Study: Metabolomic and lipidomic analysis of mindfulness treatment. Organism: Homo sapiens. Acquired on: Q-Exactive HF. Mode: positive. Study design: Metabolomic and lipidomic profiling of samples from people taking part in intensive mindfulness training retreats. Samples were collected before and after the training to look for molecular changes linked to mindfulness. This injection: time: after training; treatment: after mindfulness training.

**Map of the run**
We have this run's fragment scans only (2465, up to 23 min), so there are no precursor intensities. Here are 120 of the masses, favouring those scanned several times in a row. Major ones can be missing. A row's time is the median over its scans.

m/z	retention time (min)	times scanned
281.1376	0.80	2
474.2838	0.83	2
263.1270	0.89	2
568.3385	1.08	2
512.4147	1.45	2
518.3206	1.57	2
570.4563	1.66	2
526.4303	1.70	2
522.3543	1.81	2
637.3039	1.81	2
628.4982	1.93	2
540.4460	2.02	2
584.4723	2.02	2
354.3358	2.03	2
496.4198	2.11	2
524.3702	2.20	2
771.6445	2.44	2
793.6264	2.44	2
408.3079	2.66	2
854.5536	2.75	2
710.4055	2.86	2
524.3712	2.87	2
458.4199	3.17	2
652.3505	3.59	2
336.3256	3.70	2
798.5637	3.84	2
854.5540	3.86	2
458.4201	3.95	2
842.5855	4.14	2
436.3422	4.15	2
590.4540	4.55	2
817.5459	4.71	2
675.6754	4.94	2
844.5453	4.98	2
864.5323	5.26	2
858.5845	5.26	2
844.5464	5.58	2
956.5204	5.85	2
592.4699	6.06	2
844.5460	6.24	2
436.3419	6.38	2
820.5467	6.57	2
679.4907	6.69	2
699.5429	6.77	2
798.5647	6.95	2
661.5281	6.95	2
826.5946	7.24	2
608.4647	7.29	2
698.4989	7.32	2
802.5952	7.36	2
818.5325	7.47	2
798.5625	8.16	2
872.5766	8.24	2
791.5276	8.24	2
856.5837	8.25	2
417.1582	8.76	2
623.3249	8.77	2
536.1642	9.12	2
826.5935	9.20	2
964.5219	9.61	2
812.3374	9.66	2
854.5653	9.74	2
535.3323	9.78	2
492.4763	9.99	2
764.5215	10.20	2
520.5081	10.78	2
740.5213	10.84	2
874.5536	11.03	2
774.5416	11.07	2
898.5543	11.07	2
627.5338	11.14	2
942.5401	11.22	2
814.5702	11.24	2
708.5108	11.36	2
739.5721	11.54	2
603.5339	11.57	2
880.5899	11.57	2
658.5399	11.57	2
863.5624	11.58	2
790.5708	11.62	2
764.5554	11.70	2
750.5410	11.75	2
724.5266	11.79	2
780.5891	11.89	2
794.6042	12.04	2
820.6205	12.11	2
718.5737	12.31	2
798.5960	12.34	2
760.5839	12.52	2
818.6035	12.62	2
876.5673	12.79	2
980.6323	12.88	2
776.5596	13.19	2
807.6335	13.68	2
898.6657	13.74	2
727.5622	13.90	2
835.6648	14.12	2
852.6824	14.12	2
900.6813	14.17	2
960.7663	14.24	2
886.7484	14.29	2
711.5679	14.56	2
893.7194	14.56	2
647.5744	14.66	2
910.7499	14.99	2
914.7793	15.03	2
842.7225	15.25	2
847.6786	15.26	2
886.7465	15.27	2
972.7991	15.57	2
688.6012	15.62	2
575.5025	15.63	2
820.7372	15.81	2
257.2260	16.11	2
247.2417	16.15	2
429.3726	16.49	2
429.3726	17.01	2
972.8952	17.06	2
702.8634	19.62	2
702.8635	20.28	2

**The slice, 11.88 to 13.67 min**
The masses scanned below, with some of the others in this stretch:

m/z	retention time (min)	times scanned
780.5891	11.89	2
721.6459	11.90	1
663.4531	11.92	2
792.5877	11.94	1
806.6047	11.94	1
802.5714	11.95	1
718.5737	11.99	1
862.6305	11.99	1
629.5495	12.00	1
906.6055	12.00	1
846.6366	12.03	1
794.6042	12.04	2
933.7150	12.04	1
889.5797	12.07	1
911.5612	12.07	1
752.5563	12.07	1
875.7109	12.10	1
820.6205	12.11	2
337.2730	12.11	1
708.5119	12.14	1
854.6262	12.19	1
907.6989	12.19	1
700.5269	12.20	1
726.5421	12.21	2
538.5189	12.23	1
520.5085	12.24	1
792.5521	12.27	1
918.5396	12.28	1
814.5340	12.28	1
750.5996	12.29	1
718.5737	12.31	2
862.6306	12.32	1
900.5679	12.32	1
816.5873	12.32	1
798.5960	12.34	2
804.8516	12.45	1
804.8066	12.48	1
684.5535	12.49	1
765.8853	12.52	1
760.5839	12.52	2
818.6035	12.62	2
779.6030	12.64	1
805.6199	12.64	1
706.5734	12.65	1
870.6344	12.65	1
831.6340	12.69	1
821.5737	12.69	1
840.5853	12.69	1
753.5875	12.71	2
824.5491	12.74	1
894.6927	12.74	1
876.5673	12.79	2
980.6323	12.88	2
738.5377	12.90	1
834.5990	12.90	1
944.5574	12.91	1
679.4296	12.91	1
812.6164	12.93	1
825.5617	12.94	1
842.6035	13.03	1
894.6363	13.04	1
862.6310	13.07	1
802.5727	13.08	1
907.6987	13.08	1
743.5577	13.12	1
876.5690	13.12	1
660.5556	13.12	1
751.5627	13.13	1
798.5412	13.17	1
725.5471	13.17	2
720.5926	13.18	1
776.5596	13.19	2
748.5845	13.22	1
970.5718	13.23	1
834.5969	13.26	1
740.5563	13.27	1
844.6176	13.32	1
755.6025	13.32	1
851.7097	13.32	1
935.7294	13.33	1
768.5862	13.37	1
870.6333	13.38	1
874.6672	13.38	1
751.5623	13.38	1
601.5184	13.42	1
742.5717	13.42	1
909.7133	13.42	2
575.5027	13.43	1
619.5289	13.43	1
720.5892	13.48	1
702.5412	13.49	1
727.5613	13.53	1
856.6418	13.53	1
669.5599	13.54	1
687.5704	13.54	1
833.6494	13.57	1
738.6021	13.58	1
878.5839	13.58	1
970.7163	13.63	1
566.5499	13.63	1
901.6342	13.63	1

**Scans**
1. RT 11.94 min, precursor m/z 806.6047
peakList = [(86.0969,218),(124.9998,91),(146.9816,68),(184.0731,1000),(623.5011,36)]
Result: C47H85NO7P+; most likely C47H84NO7P as [M+H]+. No structure assigned.
Annotated peaks:
- m/z 184.0731 C5H15NO4P+
- m/z 124.9998 C2H6O4P+
- m/z 86.0969 C5H12N+

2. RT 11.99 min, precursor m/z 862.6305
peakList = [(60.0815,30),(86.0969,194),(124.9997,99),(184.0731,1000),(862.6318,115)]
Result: C50H89NO8P+; most likely C50H88NO8P as [M+H]+. No structure assigned. Class: Glycerophospholipids.
Annotated peaks:
- m/z 862.6318 C50H89NO8P+ (precursor)
- m/z 184.0731 C5H15NO4P+
- m/z 124.9997 C2H6O4P+
- m/z 86.0969 C5H12N+

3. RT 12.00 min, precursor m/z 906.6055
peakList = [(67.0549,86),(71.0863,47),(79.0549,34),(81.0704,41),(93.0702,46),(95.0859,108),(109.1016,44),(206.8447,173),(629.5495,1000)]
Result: phosphatidylinositol; PI 38:3; C47H85O13P; [M+NH4]+.
Annotated peaks:
- m/z 629.5495 C41H73O4+
- m/z 109.1016 C8H13+
- m/z 95.0859 C7H11+
- m/z 93.0702 C7H9+
- m/z 81.0704 C6H9+
- m/z 71.0863 C5H11+
- m/z 67.0549 C5H7+

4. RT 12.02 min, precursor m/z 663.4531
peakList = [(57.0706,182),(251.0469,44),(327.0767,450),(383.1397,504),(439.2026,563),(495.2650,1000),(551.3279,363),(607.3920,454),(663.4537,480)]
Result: Precursor loses C4H8 to 607.3920. Low-mass fragments fit 57.0706 C4H9+.

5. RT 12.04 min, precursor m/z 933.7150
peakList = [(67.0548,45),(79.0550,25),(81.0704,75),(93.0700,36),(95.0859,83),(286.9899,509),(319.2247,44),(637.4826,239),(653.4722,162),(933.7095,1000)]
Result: Low-mass fragments fit 95.0859 C7H11+, 93.0700 C7H9+, 81.0704 C6H9+, 67.0548 C5H7+.

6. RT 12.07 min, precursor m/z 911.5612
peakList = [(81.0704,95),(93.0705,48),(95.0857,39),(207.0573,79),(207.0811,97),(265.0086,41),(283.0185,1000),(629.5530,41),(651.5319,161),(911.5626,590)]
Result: Appears at about the same time as scan 3, and the two masses fit one molecule, C47H85O13P, as [M+NH4]+ there and [M+Na]+ here. [M+Na]+ of PI 38:3, C47H85O13P.
Annotated peaks:
- m/z 911.5626 C47H85NaO13P+ (precursor)
- m/z 629.5530 C41H73O4+
- m/z 283.0185 C6H13NaO9P+
- m/z 265.0086 C6H11NaO8P+
- m/z 207.0811 C15H11O+
- m/z 93.0705 C7H9+
- m/z 81.0704 C6H9+

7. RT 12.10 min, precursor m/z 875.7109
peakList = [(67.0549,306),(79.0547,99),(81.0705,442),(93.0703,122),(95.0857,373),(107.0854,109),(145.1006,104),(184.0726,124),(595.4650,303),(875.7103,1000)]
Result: Low-mass fragments fit 107.0854 C8H11+, 95.0857 C7H11+, 93.0703 C7H9+, 81.0705 C6H9+, 79.0547 C6H7+, 67.0549 C5H7+.

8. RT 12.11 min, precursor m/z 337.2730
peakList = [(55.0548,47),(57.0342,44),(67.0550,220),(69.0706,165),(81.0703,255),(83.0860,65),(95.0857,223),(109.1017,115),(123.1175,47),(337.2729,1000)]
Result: Ion formula C21H37O3+; adduct and structure open. Possibly formed in the source.
Annotated peaks:
- m/z 337.2729 C21H37O3+ (precursor)
- m/z 123.1175 C9H15+
- m/z 109.1017 C8H13+
- m/z 95.0857 C7H11+
- m/z 83.0860 C6H11+
- m/z 81.0703 C6H9+
- m/z 69.0706 C5H9+
- m/z 67.0550 C5H7+
- m/z 57.0342 C3H5O+
- m/z 55.0548 C4H7+

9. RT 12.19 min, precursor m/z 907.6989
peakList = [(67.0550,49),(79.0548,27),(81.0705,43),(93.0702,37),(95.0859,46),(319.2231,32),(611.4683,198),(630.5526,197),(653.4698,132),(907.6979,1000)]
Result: Low-mass fragments fit 95.0859 C7H11+, 93.0702 C7H9+, 81.0705 C6H9+, 79.0548 C6H7+, 67.0550 C5H7+.

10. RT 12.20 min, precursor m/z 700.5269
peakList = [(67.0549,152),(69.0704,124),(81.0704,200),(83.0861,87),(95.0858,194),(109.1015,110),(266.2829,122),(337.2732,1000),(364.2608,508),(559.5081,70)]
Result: C39H75NO7P+; most likely C39H74NO7P as [M+H]+. No structure assigned.
Annotated peaks:
- m/z 559.5081 C37H67O3+ (C2H8NO4P lost)
- m/z 364.2608 C18H39NO4P+
- m/z 337.2732 C21H37O3+
- m/z 109.1015 C8H13+
- m/z 95.0858 C7H11+
- m/z 83.0861 C6H11+
- m/z 81.0704 C6H9+
- m/z 69.0704 C5H9+
- m/z 67.0549 C5H7+

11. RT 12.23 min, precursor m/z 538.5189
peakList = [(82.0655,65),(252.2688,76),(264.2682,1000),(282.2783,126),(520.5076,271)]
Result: [M+H]+ of Cer 18:1;O2/16:0, C34H67NO3 (rule-based lipid annotation). Double-bond positions are not determined.
Annotated peaks:
- m/z 264.2682 C18H34N+
- m/z 252.2688 C17H34N+
- m/z 82.0655 C5H8N+

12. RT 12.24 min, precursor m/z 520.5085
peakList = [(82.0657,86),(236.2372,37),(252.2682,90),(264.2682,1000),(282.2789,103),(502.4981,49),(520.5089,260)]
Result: Appears at about the same time as scan 11, and the two masses fit one molecule, C34H67NO3, as [M+H]+ there and [M+H-H2O]+ here. So this ion is probably C34H66NO2+.
Annotated peaks:
- m/z 520.5089 C34H66NO2+ (precursor)
- m/z 502.4981 C34H64NO+ (H2O lost)
- m/z 282.2789 C18H36NO+
- m/z 264.2682 C18H34N+
- m/z 252.2682 C17H34N+
- m/z 82.0657 C5H8N+

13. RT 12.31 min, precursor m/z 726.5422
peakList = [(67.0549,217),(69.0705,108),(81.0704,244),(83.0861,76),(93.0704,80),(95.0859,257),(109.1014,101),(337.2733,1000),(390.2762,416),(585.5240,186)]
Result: [M+H]+ of PE O-36:4, C41H76NO7P.
Annotated peaks:
- m/z 585.5240 C39H69O3+ (C2H8NO4P lost)
- m/z 390.2762 C20H41NO4P+
- m/z 337.2733 C21H37O3+
- m/z 109.1014 C8H13+
- m/z 95.0859 C7H11+
- m/z 93.0704 C7H9+
- m/z 83.0861 C6H11+
- m/z 81.0704 C6H9+
- m/z 69.0705 C5H9+
- m/z 67.0549 C5H7+

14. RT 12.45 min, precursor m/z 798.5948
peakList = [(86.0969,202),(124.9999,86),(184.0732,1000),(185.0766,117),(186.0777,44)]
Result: Best ion formula, uncertain: C45H85NO8P+.
Annotated peaks:
- m/z 184.0732 C5H15NO4P+
- m/z 124.9999 C2H6O4P+
- m/z 86.0969 C5H12N+

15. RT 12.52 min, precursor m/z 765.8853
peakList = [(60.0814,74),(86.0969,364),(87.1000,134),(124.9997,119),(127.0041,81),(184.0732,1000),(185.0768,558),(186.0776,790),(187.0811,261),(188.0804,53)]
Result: Low-mass fragments fit 86.0969 C5H12N+, 60.0814 C3H10N+.

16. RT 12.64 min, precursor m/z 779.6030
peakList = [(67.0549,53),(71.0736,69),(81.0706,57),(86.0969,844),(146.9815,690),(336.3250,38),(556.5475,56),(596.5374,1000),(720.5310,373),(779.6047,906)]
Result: C43H85N2NaO6P+; most likely C43H85N2O6P as [M+Na]+. No structure assigned. Class: Sphingolipids.
Annotated peaks:
- m/z 779.6047 C43H85N2NaO6P+ (precursor)
- m/z 720.5310 C40H76NNaO6P+ (C3H9N lost)
- m/z 596.5374 C38H71NNaO2+ (C5H14NO4P lost)
- m/z 556.5475 C38H70NO+
- m/z 86.0969 C5H12N+
- m/z 81.0706 C6H9+
- m/z 67.0549 C5H7+

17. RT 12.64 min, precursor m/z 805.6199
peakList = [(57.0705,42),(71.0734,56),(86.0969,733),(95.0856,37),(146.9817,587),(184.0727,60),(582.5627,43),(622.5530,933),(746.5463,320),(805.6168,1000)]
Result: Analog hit: SM 36:2;O2 | [M+Na]+ | delta +54.0470 | +C4H6. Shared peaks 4, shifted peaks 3. Formula C45H87N2O6P, [M+Na]+. The scaffold is a hypothesis.
Annotated peaks:
- m/z 805.6168 C45H87N2NaO6P+ (precursor)
- m/z 746.5463 C42H78NNaO6P+ (C3H9N lost)
- m/z 146.9817 C2H5NaO4P+
- m/z 95.0856 C7H11+
- m/z 86.0969 C5H12N+

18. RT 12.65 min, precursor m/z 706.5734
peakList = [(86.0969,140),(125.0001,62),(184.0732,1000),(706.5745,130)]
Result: Level 3: PC O-31:0 | C39H80NO7P | [M+H]+.
Annotated peaks:
- m/z 706.5745 C39H81NO7P+ (precursor)
- m/z 184.0732 C5H15NO4P+
- m/z 125.0001 C2H6O4P+
- m/z 86.0969 C5H12N+

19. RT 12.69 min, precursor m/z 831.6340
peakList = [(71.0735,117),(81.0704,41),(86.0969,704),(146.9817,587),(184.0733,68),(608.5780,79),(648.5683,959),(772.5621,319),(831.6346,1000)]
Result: Ion formula C47H89N2NaO6P+; adduct and structure open. Class: Sphingolipids.
Annotated peaks:
- m/z 831.6346 C47H89N2NaO6P+ (precursor)
- m/z 772.5621 C44H80NNaO6P+ (C3H9N lost)
- m/z 146.9817 C2H5NaO4P+
- m/z 86.0969 C5H12N+
- m/z 81.0704 C6H9+

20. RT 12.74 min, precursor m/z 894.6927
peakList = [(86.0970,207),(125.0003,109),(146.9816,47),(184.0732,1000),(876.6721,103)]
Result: C52H97NO8P+; most likely C52H96NO8P as [M+H]+. No structure assigned. Class: Glycerophospholipids.
Annotated peaks:
- m/z 184.0732 C5H15NO4P+
- m/z 125.0003 C2H6O4P+
- m/z 86.0970 C5H12N+

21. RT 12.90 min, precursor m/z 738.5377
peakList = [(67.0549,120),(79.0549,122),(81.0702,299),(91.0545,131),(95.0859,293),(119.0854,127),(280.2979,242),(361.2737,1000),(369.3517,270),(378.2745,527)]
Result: Ion formula C42H77NO7P+; adduct and structure open. Class: Glycerophospholipids.
Annotated peaks:
- m/z 369.3517 C27H45+
- m/z 361.2737 C23H37O3+
- m/z 119.0854 C9H11+
- m/z 95.0859 C7H11+
- m/z 91.0545 C7H7+
- m/z 81.0702 C6H9+
- m/z 79.0549 C6H7+
- m/z 67.0549 C5H7+

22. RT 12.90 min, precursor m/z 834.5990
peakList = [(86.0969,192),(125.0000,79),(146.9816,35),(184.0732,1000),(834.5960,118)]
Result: [M+H]+ of PC 40:6, C48H84NO8P.
Annotated peaks:
- m/z 834.5960 C48H85NO8P+ (precursor)
- m/z 184.0732 C5H15NO4P+
- m/z 125.0000 C2H6O4P+
- m/z 86.0969 C5H12N+

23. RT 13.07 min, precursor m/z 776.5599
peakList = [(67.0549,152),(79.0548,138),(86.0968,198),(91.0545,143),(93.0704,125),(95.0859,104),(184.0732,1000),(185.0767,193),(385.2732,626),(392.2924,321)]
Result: Ion formula C45H79NO7P+; adduct and structure open. Class: Glycerophospholipids.
Annotated peaks:
- m/z 392.2924 C20H43NO4P+
- m/z 184.0732 C5H15NO4P+
- m/z 95.0859 C7H11+
- m/z 93.0704 C7H9+
- m/z 91.0545 C7H7+
- m/z 86.0968 C5H12N+
- m/z 79.0548 C6H7+
- m/z 67.0549 C5H7+

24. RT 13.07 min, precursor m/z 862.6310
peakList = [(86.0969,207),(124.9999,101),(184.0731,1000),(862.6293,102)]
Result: phosphatidylcholine; PC 42:6; C50H88NO8P; [M+H]+.
Annotated peaks:
- m/z 862.6293 C50H89NO8P+ (precursor)
- m/z 184.0731 C5H15NO4P+
- m/z 124.9999 C2H6O4P+
- m/z 86.0969 C5H12N+

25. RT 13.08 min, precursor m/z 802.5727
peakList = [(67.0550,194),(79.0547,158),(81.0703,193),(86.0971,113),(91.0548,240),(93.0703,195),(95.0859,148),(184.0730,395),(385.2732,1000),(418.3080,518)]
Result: Ion formula C47H81NO7P+; adduct and structure open. Class: Glycerophospholipids.
Annotated peaks:
- m/z 418.3080 C22H45NO4P+
- m/z 184.0730 C5H15NO4P+
- m/z 95.0859 C7H11+
- m/z 93.0703 C7H9+
- m/z 91.0548 C7H7+
- m/z 86.0971 C5H12N+
- m/z 81.0703 C6H9+
- m/z 79.0547 C6H7+
- m/z 67.0550 C5H7+

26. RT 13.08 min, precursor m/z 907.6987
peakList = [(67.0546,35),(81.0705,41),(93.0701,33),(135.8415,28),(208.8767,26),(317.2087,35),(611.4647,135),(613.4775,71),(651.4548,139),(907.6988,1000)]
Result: Low-mass fragments fit 93.0701 C7H9+, 81.0705 C6H9+, 67.0546 C5H7+.

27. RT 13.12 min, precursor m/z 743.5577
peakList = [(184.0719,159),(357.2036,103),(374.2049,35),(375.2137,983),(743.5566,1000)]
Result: Candidate ion formulas, none certain: C47H76NaO5+, score 0.10.

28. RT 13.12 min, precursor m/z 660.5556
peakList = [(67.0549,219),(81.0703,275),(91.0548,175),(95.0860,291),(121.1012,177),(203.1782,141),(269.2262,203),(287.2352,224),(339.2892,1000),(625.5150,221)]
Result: C41H74NO5+; most likely C41H70O5 as [M+NH4]+. No structure assigned.
Annotated peaks:
- m/z 339.2892 C21H39O3+
- m/z 269.2262 C20H29+
- m/z 121.1012 C9H13+
- m/z 95.0860 C7H11+
- m/z 91.0548 C7H7+
- m/z 81.0703 C6H9+
- m/z 67.0549 C5H7+

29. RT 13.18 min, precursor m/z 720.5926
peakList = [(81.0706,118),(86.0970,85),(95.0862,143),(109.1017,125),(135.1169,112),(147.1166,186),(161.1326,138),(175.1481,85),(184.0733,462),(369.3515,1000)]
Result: Candidate ion formulas, none certain: C47H78NO4+, score 0.72; C40H83NO7P+, score 0.11. Assuming C47H78NO4+: assigned ions: 369.3515 C27H45+, 175.1481 C13H19+, 161.1326 C12H17+, 147.1166 C11H15+, 135.1169 C10H15+, 109.1017 C8H13+, 95.0862 C7H11+, 81.0706 C6H9+.

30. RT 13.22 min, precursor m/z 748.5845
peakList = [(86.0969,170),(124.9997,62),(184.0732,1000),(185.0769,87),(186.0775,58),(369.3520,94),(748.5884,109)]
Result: Fragments are those of a phosphatidylcholine. Mass fits PC 33:0, C41H82NO8P, as [M+H]+.
Annotated peaks:
- m/z 748.5884 C41H83NO8P+ (precursor)
- m/z 369.3520 C27H45+
- m/z 184.0732 C5H15NO4P+
- m/z 124.9997 C2H6O4P+
- m/z 86.0969 C5H12N+

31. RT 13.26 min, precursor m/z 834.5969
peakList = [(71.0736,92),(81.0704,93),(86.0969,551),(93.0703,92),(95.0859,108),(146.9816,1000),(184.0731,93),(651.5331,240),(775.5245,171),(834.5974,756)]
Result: Ion formula C46H86NNaO8P+; adduct and structure open. Class: Glycerophospholipids.
Annotated peaks:
- m/z 834.5974 C46H86NNaO8P+ (precursor)
- m/z 775.5245 C43H77NaO8P+ (C3H9N lost)
- m/z 146.9816 C2H5NaO4P+
- m/z 95.0859 C7H11+
- m/z 93.0703 C7H9+
- m/z 86.0969 C5H12N+
- m/z 81.0704 C6H9+

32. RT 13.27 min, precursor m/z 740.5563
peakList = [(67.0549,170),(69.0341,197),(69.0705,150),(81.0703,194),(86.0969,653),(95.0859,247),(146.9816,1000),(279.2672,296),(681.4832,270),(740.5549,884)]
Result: C40H80NNaO7P+; most likely C40H80NO7P as [M+Na]+. No structure assigned.
Annotated peaks:
- m/z 740.5549 C40H80NNaO7P+ (precursor)
- m/z 681.4832 C37H71NaO7P+ (C3H9N lost)
- m/z 279.2672 C17H36NaO+
- m/z 146.9816 C2H5NaO4P+
- m/z 95.0859 C7H11+
- m/z 86.0969 C5H12N+
- m/z 81.0703 C6H9+
- m/z 69.0705 C5H9+
- m/z 69.0341 C4H5O+
- m/z 67.0549 C5H7+

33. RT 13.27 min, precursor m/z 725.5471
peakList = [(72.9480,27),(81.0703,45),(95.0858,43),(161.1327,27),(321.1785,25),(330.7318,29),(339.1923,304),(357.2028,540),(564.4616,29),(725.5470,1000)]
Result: Low-mass fragments fit 95.0858 C7H11+, 81.0703 C6H9+.

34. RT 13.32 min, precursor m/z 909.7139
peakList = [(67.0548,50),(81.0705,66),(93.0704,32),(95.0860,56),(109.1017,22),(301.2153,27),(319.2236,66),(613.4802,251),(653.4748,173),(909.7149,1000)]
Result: Best ion formula, uncertain: C55H98NaO8+.
Annotated peaks:
- m/z 909.7149 C55H98NaO8+ (precursor)
- m/z 653.4748 C39H66NaO6+
- m/z 613.4802 C37H66NaO5+
- m/z 301.2153 C18H30NaO2+
- m/z 109.1017 C8H13+
- m/z 95.0860 C7H11+
- m/z 93.0704 C7H9+
- m/z 81.0705 C6H9+
- m/z 67.0548 C5H7+

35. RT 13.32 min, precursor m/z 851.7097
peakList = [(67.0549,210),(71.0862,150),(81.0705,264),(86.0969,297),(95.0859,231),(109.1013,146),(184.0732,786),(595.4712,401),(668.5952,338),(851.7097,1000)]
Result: Low-mass fragments fit 109.1013 C8H13+, 95.0859 C7H11+, 86.0969 C5H12N+, 81.0705 C6H9+, 71.0862 C5H11+, 67.0549 C5H7+.

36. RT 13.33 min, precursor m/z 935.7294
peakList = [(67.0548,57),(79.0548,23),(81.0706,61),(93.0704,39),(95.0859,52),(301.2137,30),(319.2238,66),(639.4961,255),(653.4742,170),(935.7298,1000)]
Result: C57H100NaO8+; most likely C57H100O8 as [M+Na]+. No structure assigned.
Annotated peaks:
- m/z 935.7298 C57H100NaO8+ (precursor)
- m/z 653.4742 C39H66NaO6+
- m/z 639.4961 C39H68NaO5+
- m/z 301.2137 C18H30NaO2+
- m/z 95.0859 C7H11+
- m/z 93.0704 C7H9+
- m/z 81.0706 C6H9+
- m/z 79.0548 C6H7+
- m/z 67.0548 C5H7+

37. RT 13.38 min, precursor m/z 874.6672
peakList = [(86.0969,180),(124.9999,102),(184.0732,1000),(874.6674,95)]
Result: Level 3: PC O-44:7 | C52H92NO7P | [M+H]+.
Annotated peaks:
- m/z 874.6674 C52H93NO7P+ (precursor)
- m/z 184.0732 C5H15NO4P+
- m/z 124.9999 C2H6O4P+
- m/z 86.0969 C5H12N+

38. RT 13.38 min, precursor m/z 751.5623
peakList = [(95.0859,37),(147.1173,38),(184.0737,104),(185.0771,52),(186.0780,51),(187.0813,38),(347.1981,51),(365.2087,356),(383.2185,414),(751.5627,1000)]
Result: Best ion formula, uncertain: C42H81NaO7P+. Another ion of the same compound would help confirm this.
Annotated peaks:
- m/z 751.5627 C42H81NaO7P+ (precursor)
- m/z 147.1173 C11H15+
- m/z 95.0859 C7H11+

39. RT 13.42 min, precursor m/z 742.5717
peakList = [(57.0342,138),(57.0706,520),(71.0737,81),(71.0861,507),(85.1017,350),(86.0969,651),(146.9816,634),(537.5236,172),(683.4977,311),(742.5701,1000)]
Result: Best ion formula, uncertain: C40H82NNaO7P+.
Annotated peaks:
- m/z 742.5701 C40H82NNaO7P+ (precursor)
- m/z 683.4977 C37H73NaO7P+ (C3H9N lost)
- m/z 537.5236 C35H69O3+
- m/z 146.9816 C2H5NaO4P+
- m/z 86.0969 C5H12N+
- m/z 85.1017 C6H13+
- m/z 71.0861 C5H11+
- m/z 57.0706 C4H9+
- m/z 57.0342 C3H5O+

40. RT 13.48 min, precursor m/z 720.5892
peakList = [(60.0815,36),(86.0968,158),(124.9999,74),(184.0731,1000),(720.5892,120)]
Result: Lipid: PC O-32:0 (C40H82NO7P, [M+H]+).
Annotated peaks:
- m/z 720.5892 C40H83NO7P+ (precursor)
- m/z 184.0731 C5H15NO4P+
- m/z 124.9999 C2H6O4P+
- m/z 86.0968 C5H12N+

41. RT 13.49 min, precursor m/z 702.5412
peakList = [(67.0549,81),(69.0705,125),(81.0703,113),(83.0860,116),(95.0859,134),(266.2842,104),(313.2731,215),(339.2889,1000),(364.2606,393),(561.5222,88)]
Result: [M+H]+ of PE O-34:2, C39H76NO7P.
Annotated peaks:
- m/z 364.2606 C18H39NO4P+
- m/z 339.2889 C21H39O3+
- m/z 266.2842 C18H36N+
- m/z 95.0859 C7H11+
- m/z 83.0860 C6H11+
- m/z 81.0703 C6H9+
- m/z 69.0705 C5H9+
- m/z 67.0549 C5H7+

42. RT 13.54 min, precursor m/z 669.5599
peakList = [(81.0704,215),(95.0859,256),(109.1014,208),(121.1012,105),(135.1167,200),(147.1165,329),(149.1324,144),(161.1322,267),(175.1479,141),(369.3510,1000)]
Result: Best ion formula, uncertain: C47H73O2+. Another ion of the same compound would help confirm this.
Annotated peaks:
- m/z 369.3510 C27H45+
- m/z 175.1479 C13H19+
- m/z 161.1322 C12H17+
- m/z 149.1324 C11H17+
- m/z 147.1165 C11H15+
- m/z 135.1167 C10H15+
- m/z 121.1012 C9H13+
- m/z 109.1014 C8H13+
- m/z 95.0859 C7H11+
- m/z 81.0704 C6H9+

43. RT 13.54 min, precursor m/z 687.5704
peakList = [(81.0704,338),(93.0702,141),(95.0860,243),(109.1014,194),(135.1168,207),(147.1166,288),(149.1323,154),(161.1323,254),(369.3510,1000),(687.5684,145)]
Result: Tentatively the lipid CE 20:5;O (C47H74O3, [M+H]+).
Annotated peaks:
- m/z 687.5684 C47H75O3+ (precursor)
- m/z 369.3510 C27H45+
- m/z 161.1323 C12H17+
- m/z 149.1323 C11H17+
- m/z 147.1166 C11H15+
- m/z 135.1168 C10H15+
- m/z 109.1014 C8H13+
- m/z 95.0860 C7H11+
- m/z 93.0702 C7H9+
- m/z 81.0704 C6H9+

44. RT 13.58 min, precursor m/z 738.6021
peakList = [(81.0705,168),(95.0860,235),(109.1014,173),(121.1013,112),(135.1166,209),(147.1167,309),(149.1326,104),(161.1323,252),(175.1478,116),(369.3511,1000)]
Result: Best ion formula, uncertain: C47H80NO5+.
Annotated peaks:
- m/z 369.3511 C27H45+
- m/z 175.1478 C13H19+
- m/z 161.1323 C12H17+
- m/z 149.1326 C11H17+
- m/z 147.1167 C11H15+
- m/z 135.1166 C10H15+
- m/z 121.1013 C9H13+
- m/z 109.1014 C8H13+
- m/z 95.0860 C7H11+
- m/z 81.0705 C6H9+
Structure candidates for C47H76O5 [M+NH4]+, most likely first:
- CCCCCC(O)C=CC1C(O)CC(=O)C1CC=CCCCC(=O)OC1CCC2(C)C(=CCC3C2CCC2(C)C(C(C)CCCC(C)C)CCC32)C1: 17%
- not listed: 83%

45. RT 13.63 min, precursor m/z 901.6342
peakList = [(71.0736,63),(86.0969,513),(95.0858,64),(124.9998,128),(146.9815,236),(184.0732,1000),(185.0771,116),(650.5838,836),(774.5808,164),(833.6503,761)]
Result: Low-mass fragments fit 95.0858 C7H11+, 86.0969 C5H12N+.

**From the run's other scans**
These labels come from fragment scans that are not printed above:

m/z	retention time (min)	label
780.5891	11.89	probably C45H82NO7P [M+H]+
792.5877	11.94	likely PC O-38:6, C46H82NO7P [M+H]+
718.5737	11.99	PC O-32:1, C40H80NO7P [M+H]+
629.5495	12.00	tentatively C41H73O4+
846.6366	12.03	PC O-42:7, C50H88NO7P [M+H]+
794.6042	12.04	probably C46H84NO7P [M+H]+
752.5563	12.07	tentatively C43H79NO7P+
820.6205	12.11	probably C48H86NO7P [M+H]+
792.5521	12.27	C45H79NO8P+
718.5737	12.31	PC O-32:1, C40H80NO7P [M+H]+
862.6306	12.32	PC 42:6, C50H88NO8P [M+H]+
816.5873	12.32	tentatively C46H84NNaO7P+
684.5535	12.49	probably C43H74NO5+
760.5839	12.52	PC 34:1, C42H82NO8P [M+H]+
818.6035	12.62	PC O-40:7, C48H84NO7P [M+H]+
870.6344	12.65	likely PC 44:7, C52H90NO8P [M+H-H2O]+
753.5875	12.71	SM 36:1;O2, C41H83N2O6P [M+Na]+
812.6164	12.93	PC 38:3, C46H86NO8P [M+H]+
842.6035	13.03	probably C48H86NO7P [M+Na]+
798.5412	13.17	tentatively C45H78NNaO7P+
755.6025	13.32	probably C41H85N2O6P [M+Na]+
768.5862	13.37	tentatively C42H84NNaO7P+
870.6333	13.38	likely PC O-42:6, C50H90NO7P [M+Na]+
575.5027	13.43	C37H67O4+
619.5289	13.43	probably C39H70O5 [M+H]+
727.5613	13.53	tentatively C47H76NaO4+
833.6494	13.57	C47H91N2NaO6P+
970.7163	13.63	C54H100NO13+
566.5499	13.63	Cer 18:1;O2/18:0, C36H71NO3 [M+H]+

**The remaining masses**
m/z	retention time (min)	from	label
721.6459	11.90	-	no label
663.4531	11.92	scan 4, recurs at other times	no label (perhaps background, or a peak's tail)
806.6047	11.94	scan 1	probably C47H84NO7P [M+H]+
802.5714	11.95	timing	probably [M+Na]+ of the molecule that gives 780.5891 (C45H82NO7P)
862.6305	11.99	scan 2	probably C50H88NO8P [M+H]+
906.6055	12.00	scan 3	PI 38:3, C47H85O13P [M+NH4]+
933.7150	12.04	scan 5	no label
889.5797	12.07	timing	probably [M+H]+ of the molecule that gives 906.6055 (PI 38:3)
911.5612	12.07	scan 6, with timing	probably [M+Na]+ of the molecule that gives 906.6055 (PI 38:3)
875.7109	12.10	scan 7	no label
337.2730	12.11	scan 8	C21H37O3+
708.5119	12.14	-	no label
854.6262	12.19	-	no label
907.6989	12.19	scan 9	no label
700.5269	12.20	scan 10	probably C39H74NO7P [M+H]+
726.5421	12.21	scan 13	PE O-36:4, C41H76NO7P [M+H]+
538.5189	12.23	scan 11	Cer 18:1;O2/16:0, C34H67NO3 [M+H]+
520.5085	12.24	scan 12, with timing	probably [M+H-H2O]+ of the molecule that gives 538.5189 (Cer 18:1;O2/16:0)
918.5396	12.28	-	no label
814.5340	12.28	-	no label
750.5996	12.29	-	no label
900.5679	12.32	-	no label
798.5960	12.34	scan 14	tentatively C45H85NO8P+
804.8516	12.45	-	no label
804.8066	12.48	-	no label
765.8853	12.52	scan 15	no label
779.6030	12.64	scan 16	probably C43H85N2O6P [M+Na]+
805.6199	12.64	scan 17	probably C45H87N2O6P [M+Na]+
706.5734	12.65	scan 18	PC O-31:0, C39H80NO7P [M+H]+
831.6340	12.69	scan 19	C47H89N2NaO6P+
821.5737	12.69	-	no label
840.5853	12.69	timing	probably [M+Na]+ of the molecule that gives 818.6035 (PC O-40:7)
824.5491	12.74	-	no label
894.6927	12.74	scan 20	probably C52H96NO8P [M+H]+
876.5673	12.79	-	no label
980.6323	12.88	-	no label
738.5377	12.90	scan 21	C42H77NO7P+
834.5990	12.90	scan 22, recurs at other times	PC 40:6, C48H84NO8P [M+H]+ (perhaps background, or a peak's tail)
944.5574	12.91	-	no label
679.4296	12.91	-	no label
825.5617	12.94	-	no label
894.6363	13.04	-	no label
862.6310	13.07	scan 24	PC 42:6, C50H88NO8P [M+H]+
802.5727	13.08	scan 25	C47H81NO7P+
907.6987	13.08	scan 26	no label
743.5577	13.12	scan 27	no label
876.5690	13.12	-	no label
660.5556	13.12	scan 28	probably C41H70O5 [M+NH4]+
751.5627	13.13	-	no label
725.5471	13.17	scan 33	no label
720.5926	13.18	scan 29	no label
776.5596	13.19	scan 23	C45H79NO7P+
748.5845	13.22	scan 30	PC 33:0, C41H82NO8P [M+H]+
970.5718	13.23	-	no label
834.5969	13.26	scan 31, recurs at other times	C46H86NNaO8P+ (perhaps background, or a peak's tail)
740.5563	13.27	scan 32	probably C40H80NO7P [M+Na]+
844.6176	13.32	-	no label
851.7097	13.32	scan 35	no label
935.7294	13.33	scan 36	probably C57H100O8 [M+Na]+
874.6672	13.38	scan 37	PC O-44:7, C52H92NO7P [M+H]+
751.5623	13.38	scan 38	tentatively C42H81NaO7P+
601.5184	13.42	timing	probably [M+H-H2O]+ of the molecule that gives 619.5289 (C39H70O5)
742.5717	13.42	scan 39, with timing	probably [M+Na]+ of the molecule that gives 720.5892 (PC O-32:0)
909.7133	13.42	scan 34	tentatively C55H98NaO8+
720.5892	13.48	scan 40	PC O-32:0, C40H82NO7P [M+H]+
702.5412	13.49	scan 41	PE O-34:2, C39H76NO7P [M+H]+
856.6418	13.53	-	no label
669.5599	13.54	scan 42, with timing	probably [M+H-H2O]+ of the molecule that gives 687.5704 (tentatively CE 20:5;O)
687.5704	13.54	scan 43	tentatively CE 20:5;O, C47H74O3 [M+H]+
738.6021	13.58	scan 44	tentatively C47H80NO5+
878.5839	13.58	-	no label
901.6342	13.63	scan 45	no label

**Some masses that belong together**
- At 11.89 min, 2 masses probably come from one molecule, C45H82NO7P: 780.5891 [M+H]+ and 802.5714 [M+Na]+.
- At 12.00 min, 3 masses probably come from one molecule, PI 38:3 (C47H85O13P): 906.6055 [M+NH4]+, 889.5797 [M+H]+ and 911.5612 [M+Na]+.
- At 12.23 min, 2 masses probably come from one molecule, Cer 18:1;O2/16:0 (C34H67NO3): 538.5189 [M+H]+ and 520.5085 [M+H-H2O]+.
- At 12.62 min, 2 masses probably come from one molecule, PC O-40:7 (C48H84NO7P): 818.6035 [M+H]+ and 840.5853 [M+Na]+.
- At 13.43 min, 2 masses probably come from one molecule, C39H70O5: 619.5289 [M+H]+ and 601.5184 [M+H-H2O]+.
- At 13.48 min, 2 masses probably come from one molecule, PC O-32:0 (C40H82NO7P): 720.5892 [M+H]+ and 742.5717 [M+Na]+.
- At 13.54 min, 2 masses probably come from one molecule, tentatively CE 20:5;O (C47H74O3): 687.5704 [M+H]+ and 669.5599 [M+H-H2O]+.